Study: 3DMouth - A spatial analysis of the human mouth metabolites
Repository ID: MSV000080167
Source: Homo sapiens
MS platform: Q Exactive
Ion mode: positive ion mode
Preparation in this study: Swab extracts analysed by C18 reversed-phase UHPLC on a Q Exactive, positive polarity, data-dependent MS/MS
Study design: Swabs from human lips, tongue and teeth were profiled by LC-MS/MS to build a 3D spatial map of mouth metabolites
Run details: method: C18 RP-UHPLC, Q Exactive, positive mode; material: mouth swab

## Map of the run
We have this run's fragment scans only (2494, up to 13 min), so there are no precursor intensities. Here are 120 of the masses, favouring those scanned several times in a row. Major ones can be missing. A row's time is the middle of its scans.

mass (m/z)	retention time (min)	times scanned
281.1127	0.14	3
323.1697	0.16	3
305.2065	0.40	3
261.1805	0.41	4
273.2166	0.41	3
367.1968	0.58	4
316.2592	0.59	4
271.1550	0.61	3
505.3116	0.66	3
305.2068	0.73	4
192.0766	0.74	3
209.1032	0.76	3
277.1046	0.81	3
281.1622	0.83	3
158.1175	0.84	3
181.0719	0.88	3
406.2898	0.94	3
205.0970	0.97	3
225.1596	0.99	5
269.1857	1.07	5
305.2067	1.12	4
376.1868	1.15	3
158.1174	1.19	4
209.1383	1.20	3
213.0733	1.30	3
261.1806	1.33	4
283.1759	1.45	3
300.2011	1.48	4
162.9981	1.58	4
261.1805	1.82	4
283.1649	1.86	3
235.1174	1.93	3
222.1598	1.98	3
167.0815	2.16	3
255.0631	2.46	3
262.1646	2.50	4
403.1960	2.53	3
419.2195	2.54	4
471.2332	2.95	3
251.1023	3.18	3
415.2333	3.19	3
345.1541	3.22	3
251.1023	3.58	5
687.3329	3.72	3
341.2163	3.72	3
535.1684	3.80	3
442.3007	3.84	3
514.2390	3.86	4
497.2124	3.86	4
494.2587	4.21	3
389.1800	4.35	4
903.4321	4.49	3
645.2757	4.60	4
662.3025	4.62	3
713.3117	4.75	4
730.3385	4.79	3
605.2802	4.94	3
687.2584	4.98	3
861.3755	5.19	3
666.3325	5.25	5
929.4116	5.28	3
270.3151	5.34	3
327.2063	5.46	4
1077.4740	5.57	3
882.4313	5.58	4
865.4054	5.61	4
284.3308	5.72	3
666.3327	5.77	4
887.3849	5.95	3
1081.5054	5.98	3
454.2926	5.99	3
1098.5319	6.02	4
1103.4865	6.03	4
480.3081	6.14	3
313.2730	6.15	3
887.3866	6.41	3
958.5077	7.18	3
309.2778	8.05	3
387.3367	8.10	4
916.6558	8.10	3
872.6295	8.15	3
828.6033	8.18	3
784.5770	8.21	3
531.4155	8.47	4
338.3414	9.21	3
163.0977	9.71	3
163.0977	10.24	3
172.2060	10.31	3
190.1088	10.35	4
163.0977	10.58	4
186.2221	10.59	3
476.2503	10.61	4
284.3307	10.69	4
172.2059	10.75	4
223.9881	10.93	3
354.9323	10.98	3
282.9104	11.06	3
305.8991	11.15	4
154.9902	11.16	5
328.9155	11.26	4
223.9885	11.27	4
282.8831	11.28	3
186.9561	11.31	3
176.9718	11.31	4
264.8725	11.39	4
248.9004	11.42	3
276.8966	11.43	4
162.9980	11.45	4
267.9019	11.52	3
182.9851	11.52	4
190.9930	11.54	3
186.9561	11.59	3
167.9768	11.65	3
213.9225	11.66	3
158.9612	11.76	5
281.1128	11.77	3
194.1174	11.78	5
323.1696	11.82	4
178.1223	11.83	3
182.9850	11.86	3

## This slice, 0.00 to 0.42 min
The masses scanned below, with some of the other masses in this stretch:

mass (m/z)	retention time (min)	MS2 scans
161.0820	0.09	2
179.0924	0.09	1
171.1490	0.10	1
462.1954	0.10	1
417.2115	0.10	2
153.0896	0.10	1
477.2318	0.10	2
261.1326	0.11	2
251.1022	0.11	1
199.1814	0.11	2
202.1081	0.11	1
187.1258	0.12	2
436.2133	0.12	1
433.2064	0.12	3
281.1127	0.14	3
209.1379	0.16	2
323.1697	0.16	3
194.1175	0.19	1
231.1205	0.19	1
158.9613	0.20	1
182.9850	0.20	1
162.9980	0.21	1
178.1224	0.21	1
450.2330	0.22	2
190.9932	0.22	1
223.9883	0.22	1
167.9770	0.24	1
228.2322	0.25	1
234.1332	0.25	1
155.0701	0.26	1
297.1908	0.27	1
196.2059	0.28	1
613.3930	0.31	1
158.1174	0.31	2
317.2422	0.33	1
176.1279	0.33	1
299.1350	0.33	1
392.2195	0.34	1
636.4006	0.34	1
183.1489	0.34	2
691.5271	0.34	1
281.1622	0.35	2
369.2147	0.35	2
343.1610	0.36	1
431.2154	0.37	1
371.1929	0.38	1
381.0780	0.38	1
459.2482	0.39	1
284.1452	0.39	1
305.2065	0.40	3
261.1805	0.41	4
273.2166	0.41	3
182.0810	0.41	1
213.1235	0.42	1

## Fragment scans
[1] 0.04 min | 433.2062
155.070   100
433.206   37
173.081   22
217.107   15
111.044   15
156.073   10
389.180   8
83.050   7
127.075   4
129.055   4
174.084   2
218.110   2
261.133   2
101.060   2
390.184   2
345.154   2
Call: Tentatively 1,4,7,14,17,20-hexaoxacyclohexacosane-8,13,21,26-tetrone, O=C1CCCCC(=O)OCCOCCOC(=O)CCCCC(=O)OCCOCCO1 (C20H32O10, [M+H]+). Estimated probability 0.67. Class: Carboxylic acids and derivatives.
Annotated peaks:
  83.050 C5H7O+
  111.044 C6H7O2+
  127.075 C7H11O2+
  173.081 C8H13O4+
  217.107 C10H17O5+
  389.180 C18H29O9+
  433.206 precursor
Structure candidates for C20H32O10 [M+H]+, most likely first:
  67% 1,4,7,14,17,20-hexaoxacyclohexacosane-8,13,21,26-tetrone, O=C1CCCCC(=O)OCCOCCOC(=O)CCCCC(=O)OCCOCCO1
  33% other

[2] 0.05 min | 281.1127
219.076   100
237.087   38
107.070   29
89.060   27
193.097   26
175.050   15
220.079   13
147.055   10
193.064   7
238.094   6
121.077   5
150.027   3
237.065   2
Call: Formula candidates: C13H17N2O5+ 0.83. The first would be C13H16N2O5 as [M+H]+. Under C13H17N2O5+: assigned ions: 237.087 C11H13N2O4+, 219.076 C11H11N2O3+, 193.097 C10H13N2O2+, 175.050 C9H7N2O2+, 147.055 C8H7N2O+, 121.077 C7H9N2+, 107.070 C4H11O3+, 89.060 C4H9O2+.

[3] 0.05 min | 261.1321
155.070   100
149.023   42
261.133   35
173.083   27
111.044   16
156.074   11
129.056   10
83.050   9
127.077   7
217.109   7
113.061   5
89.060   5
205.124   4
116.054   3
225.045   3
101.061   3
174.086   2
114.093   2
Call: Probably not a sample metabolite as such: magnesium adduct ion, MgC12H19N3O2+. Estimated probability 0.65.

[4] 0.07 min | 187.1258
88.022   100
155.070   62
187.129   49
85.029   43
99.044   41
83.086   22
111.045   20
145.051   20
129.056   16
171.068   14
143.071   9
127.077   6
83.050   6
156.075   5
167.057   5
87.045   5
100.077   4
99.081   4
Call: Reads as inorganic or metal-containing ion. A better scan would help confirm this. Estimated probability 0.75.

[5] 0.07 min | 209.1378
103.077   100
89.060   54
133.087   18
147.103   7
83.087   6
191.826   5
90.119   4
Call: Ion formula C9H21O5+; adduct and structure open. A better scan would help confirm this.

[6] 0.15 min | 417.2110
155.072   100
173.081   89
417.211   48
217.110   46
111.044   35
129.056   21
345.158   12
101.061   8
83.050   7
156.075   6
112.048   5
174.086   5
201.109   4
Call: Best ion formula, uncertain: C20H33O9+. A better scan would help confirm this. Much of the strong signal is not assigned to this ion.

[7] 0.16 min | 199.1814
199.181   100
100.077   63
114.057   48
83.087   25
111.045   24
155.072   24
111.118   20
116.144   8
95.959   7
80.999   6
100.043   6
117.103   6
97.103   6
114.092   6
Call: Best ion formula, uncertain: C11H23N2O+. This spectrum alone may not be enough to confirm it.

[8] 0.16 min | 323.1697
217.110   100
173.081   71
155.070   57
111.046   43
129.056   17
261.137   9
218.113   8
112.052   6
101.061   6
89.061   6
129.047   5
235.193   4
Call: Ion formula C14H27O8+; adduct and structure open. Much of the strong signal is not assigned to this ion.

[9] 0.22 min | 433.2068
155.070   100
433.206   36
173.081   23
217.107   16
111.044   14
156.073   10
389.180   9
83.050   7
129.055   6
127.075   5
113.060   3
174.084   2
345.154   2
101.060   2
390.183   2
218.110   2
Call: Tentatively 1,4,7,14,17,20-hexaoxacyclohexacosane-8,13,21,26-tetrone, O=C1CCCCC(=O)OCCOCCOC(=O)CCCCC(=O)OCCOCCO1 (C20H32O10, [M+H]+). Estimated probability 0.67. Class: Carboxylic acids and derivatives.
Annotated peaks:
  83.050 C5H7O+
  111.044 C6H7O2+
  127.075 C7H11O2+
  129.055 C6H9O3+
  173.081 C8H13O4+
  217.107 C10H17O5+
  389.180 C18H29O9+
  433.206 precursor
Structure candidates for C20H32O10 [M+H]+, most likely first:
  67% 1,4,7,14,17,20-hexaoxacyclohexacosane-8,13,21,26-tetrone, O=C1CCCCC(=O)OCCOCCOC(=O)CCCCC(=O)OCCOCCO1
  33% other

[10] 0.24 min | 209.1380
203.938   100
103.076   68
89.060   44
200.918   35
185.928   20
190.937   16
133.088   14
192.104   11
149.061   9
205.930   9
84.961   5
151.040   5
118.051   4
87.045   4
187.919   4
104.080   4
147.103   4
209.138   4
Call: Ion formula C9H21O5+; adduct and structure open. Much of the strong signal is not assigned to this ion.

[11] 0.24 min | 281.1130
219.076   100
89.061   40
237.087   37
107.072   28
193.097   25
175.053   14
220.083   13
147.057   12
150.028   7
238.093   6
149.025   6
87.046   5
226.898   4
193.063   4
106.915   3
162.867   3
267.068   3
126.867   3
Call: Best ion formula, uncertain: C13H17N2O5+. A better scan would help confirm this. Estimated probability 0.70.
Annotated peaks:
  193.097 C10H13N2O2+
  219.076 C11H11N2O3+
  237.087 C11H13N2O4+
Structure candidates for C13H18N2O6 [M+H-H2O]+, most likely first:
  21% Cc1ccc(NC(=O)OCCO)cc1NC(=O)OCCO
  79% other

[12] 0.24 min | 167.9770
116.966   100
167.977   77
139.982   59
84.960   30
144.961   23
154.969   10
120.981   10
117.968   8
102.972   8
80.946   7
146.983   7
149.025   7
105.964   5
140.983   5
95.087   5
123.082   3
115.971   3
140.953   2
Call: Reads as inorganic or metal-containing ion. Estimated probability 0.80.

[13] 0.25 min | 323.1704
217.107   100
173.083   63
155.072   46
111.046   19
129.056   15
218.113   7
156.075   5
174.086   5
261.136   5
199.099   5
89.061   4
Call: Ion formula C14H27O8+; adduct and structure open.

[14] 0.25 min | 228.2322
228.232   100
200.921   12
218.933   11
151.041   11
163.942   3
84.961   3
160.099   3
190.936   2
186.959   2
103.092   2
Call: Best ion formula, uncertain: C14H30NO+. A better scan would help confirm this.

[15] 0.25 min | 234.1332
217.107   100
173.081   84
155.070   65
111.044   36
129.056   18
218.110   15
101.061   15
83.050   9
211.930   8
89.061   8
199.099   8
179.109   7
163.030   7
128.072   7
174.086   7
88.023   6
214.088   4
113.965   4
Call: Ion C10H20NO5+, likely [M+NH4]+ of C10H16O5; structure open. Estimated probability 0.90. Class: Carboxylic acids and derivatives. A better scan would help confirm this.
Annotated peaks:
  111.044 C6H7O2+
  173.081 C8H13O4+
  217.107 C10H17O5+
Structure candidates for C10H16O5 [M+NH4]+, most likely first:
  25% Lactone G (AA-DEG), O=C1CCCCC(=O)OCCOCCO1
  3% 1,2,7-trioxacyclotridecane-8,13-dione, O=C1CCCCC(=O)OOCCCCO1
  72% other

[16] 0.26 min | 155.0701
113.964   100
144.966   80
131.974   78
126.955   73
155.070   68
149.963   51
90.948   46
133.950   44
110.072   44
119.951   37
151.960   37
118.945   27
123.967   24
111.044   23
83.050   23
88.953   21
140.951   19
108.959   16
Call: Ion formula C8H11O3+; adduct and structure open. Possibly formed in the source. Much of the strong signal is not assigned to this ion.

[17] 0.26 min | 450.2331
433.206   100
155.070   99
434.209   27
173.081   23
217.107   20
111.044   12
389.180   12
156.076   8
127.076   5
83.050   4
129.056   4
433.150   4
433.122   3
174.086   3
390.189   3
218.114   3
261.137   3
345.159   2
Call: [M+NH4]+ of C20H32O10, probably 1,4,7,14,17,20-hexaoxacyclohexacosane-8,13,21,26-tetrone, O=C1CCCCC(=O)OCCOCCOC(=O)CCCCC(=O)OCCOCCO1. Estimated probability 0.74. Class: Carboxylic acids and derivatives.
Annotated peaks:
  83.050 C5H7O+
  111.044 C6H7O2+
  127.076 C7H11O2+
  173.081 C8H13O4+
  217.107 C10H17O5+
  389.180 C18H29O9+
  433.206 C20H33O10+
Structure candidates for C20H32O10 [M+NH4]+, most likely first:
  74% 1,4,7,14,17,20-hexaoxacyclohexacosane-8,13,21,26-tetrone, O=C1CCCCC(=O)OCCOCCOC(=O)CCCCC(=O)OCCOCCO1
  26% other

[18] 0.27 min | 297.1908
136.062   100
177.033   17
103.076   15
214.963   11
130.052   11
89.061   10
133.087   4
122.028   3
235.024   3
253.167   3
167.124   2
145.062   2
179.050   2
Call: Ion formula C13H29O7+; adduct and structure open. A better scan would help confirm this. Much of the strong signal is not assigned to this ion.

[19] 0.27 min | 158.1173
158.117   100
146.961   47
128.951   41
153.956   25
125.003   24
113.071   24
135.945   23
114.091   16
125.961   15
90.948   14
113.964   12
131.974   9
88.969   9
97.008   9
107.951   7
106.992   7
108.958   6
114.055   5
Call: Ion formula C8H16NO2+; adduct and structure open. A better scan would help confirm this. Much of the strong signal is not assigned to this ion.

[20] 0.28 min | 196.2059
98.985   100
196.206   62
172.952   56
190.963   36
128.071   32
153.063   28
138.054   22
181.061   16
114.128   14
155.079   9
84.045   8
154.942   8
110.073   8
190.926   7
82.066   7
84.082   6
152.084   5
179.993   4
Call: Best ion formula, uncertain: C13H26N+. Much of the strong signal is not assigned to this ion.

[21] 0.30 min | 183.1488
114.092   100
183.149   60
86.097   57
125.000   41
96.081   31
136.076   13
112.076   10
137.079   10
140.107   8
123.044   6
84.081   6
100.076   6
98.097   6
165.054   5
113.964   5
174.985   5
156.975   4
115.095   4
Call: Ion C10H19N2O+, likely [M+H]+ of C10H18N2O; structure open. A better scan would help confirm this. Estimated probability 0.73.
Annotated peaks:
  84.081 C5H10N+
  86.097 C5H12N+
  96.081 C6H10N+
  98.097 C6H12N+
  100.076 C5H10NO+
  112.076 C6H10NO+
  114.092 C6H12NO+
  140.107 C8H14NO+
  183.149 precursor

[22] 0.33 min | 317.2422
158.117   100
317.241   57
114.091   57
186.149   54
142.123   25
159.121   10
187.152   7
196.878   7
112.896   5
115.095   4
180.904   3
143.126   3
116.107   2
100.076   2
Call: Formula candidates: C16H33N2O4+ 0.26.

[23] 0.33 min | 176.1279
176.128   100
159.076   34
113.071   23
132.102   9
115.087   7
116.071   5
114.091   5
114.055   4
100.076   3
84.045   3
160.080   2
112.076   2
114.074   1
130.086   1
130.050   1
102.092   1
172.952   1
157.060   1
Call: Best ion formula, uncertain: C8H18NO3+.

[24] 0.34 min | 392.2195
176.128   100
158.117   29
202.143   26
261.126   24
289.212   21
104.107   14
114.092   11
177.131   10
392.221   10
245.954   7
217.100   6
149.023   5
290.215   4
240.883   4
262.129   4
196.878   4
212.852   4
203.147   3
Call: Small ions: 104.107 C5H14NO+. Formula candidates: C18H35NO6P+ 0.26.

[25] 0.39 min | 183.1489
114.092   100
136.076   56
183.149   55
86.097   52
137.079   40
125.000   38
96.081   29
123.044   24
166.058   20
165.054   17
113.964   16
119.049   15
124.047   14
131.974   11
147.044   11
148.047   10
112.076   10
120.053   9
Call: Ion formula C10H19N2O+; adduct and structure open. A better scan would help confirm this. Much of the strong signal is not assigned to this ion.

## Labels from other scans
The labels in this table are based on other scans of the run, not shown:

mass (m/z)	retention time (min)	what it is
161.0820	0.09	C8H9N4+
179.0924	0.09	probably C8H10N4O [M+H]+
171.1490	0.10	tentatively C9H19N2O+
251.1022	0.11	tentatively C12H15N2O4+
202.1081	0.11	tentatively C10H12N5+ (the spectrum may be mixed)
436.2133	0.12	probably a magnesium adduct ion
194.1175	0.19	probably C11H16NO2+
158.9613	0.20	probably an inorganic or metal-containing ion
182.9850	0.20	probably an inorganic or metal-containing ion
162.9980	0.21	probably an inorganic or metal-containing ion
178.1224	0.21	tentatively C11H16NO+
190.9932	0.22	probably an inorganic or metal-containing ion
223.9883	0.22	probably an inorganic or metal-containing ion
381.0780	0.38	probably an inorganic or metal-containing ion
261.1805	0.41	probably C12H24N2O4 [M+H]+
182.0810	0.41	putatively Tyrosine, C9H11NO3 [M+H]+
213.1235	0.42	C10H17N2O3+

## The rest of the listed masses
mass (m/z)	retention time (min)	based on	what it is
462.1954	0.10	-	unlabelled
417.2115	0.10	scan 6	tentatively C20H33O9+ (the spectrum may be mixed)
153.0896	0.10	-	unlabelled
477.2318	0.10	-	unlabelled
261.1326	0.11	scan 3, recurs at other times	probably a magnesium adduct ion (perhaps background, or a peak's tail)
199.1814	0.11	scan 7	tentatively C11H23N2O+
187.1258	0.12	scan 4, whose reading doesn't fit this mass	unlabelled
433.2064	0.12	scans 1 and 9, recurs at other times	tentatively 1,4,7,14,17,20-hexaoxacyclohexacosane-8,13,21,26-tetrone, C20H32O10 [M+H]+, usually a lab contaminant (perhaps background, or a peak's tail)
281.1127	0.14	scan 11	tentatively C13H17N2O5+
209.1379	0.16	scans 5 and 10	probably C9H21O5+
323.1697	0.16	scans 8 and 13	probably C14H27O8+ (the spectrum may be mixed)
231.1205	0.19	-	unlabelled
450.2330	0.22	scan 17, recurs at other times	likely 1,4,7,14,17,20-hexaoxacyclohexacosane-8,13,21,26-tetrone, C20H32O10 [M+NH4]+, usually a lab contaminant (perhaps background, or a peak's tail)
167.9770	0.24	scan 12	probably an inorganic or metal-containing ion
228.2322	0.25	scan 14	tentatively C14H30NO+
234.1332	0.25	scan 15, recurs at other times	probably C10H16O5 [M+NH4]+ (perhaps background, or a peak's tail)
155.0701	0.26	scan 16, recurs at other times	probably C8H11O3+ (the spectrum may be mixed) (perhaps background, or a peak's tail)
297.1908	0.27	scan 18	probably C13H29O7+ (the spectrum may be mixed)
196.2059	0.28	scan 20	tentatively C13H26N+ (the spectrum may be mixed)
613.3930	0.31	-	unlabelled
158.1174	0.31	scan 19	probably C8H16NO2+ (the spectrum may be mixed)
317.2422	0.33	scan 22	unlabelled
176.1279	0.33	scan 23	tentatively C8H18NO3+
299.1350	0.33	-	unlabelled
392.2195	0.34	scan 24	unlabelled
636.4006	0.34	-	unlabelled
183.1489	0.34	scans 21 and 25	probably C10H18N2O [M+H]+
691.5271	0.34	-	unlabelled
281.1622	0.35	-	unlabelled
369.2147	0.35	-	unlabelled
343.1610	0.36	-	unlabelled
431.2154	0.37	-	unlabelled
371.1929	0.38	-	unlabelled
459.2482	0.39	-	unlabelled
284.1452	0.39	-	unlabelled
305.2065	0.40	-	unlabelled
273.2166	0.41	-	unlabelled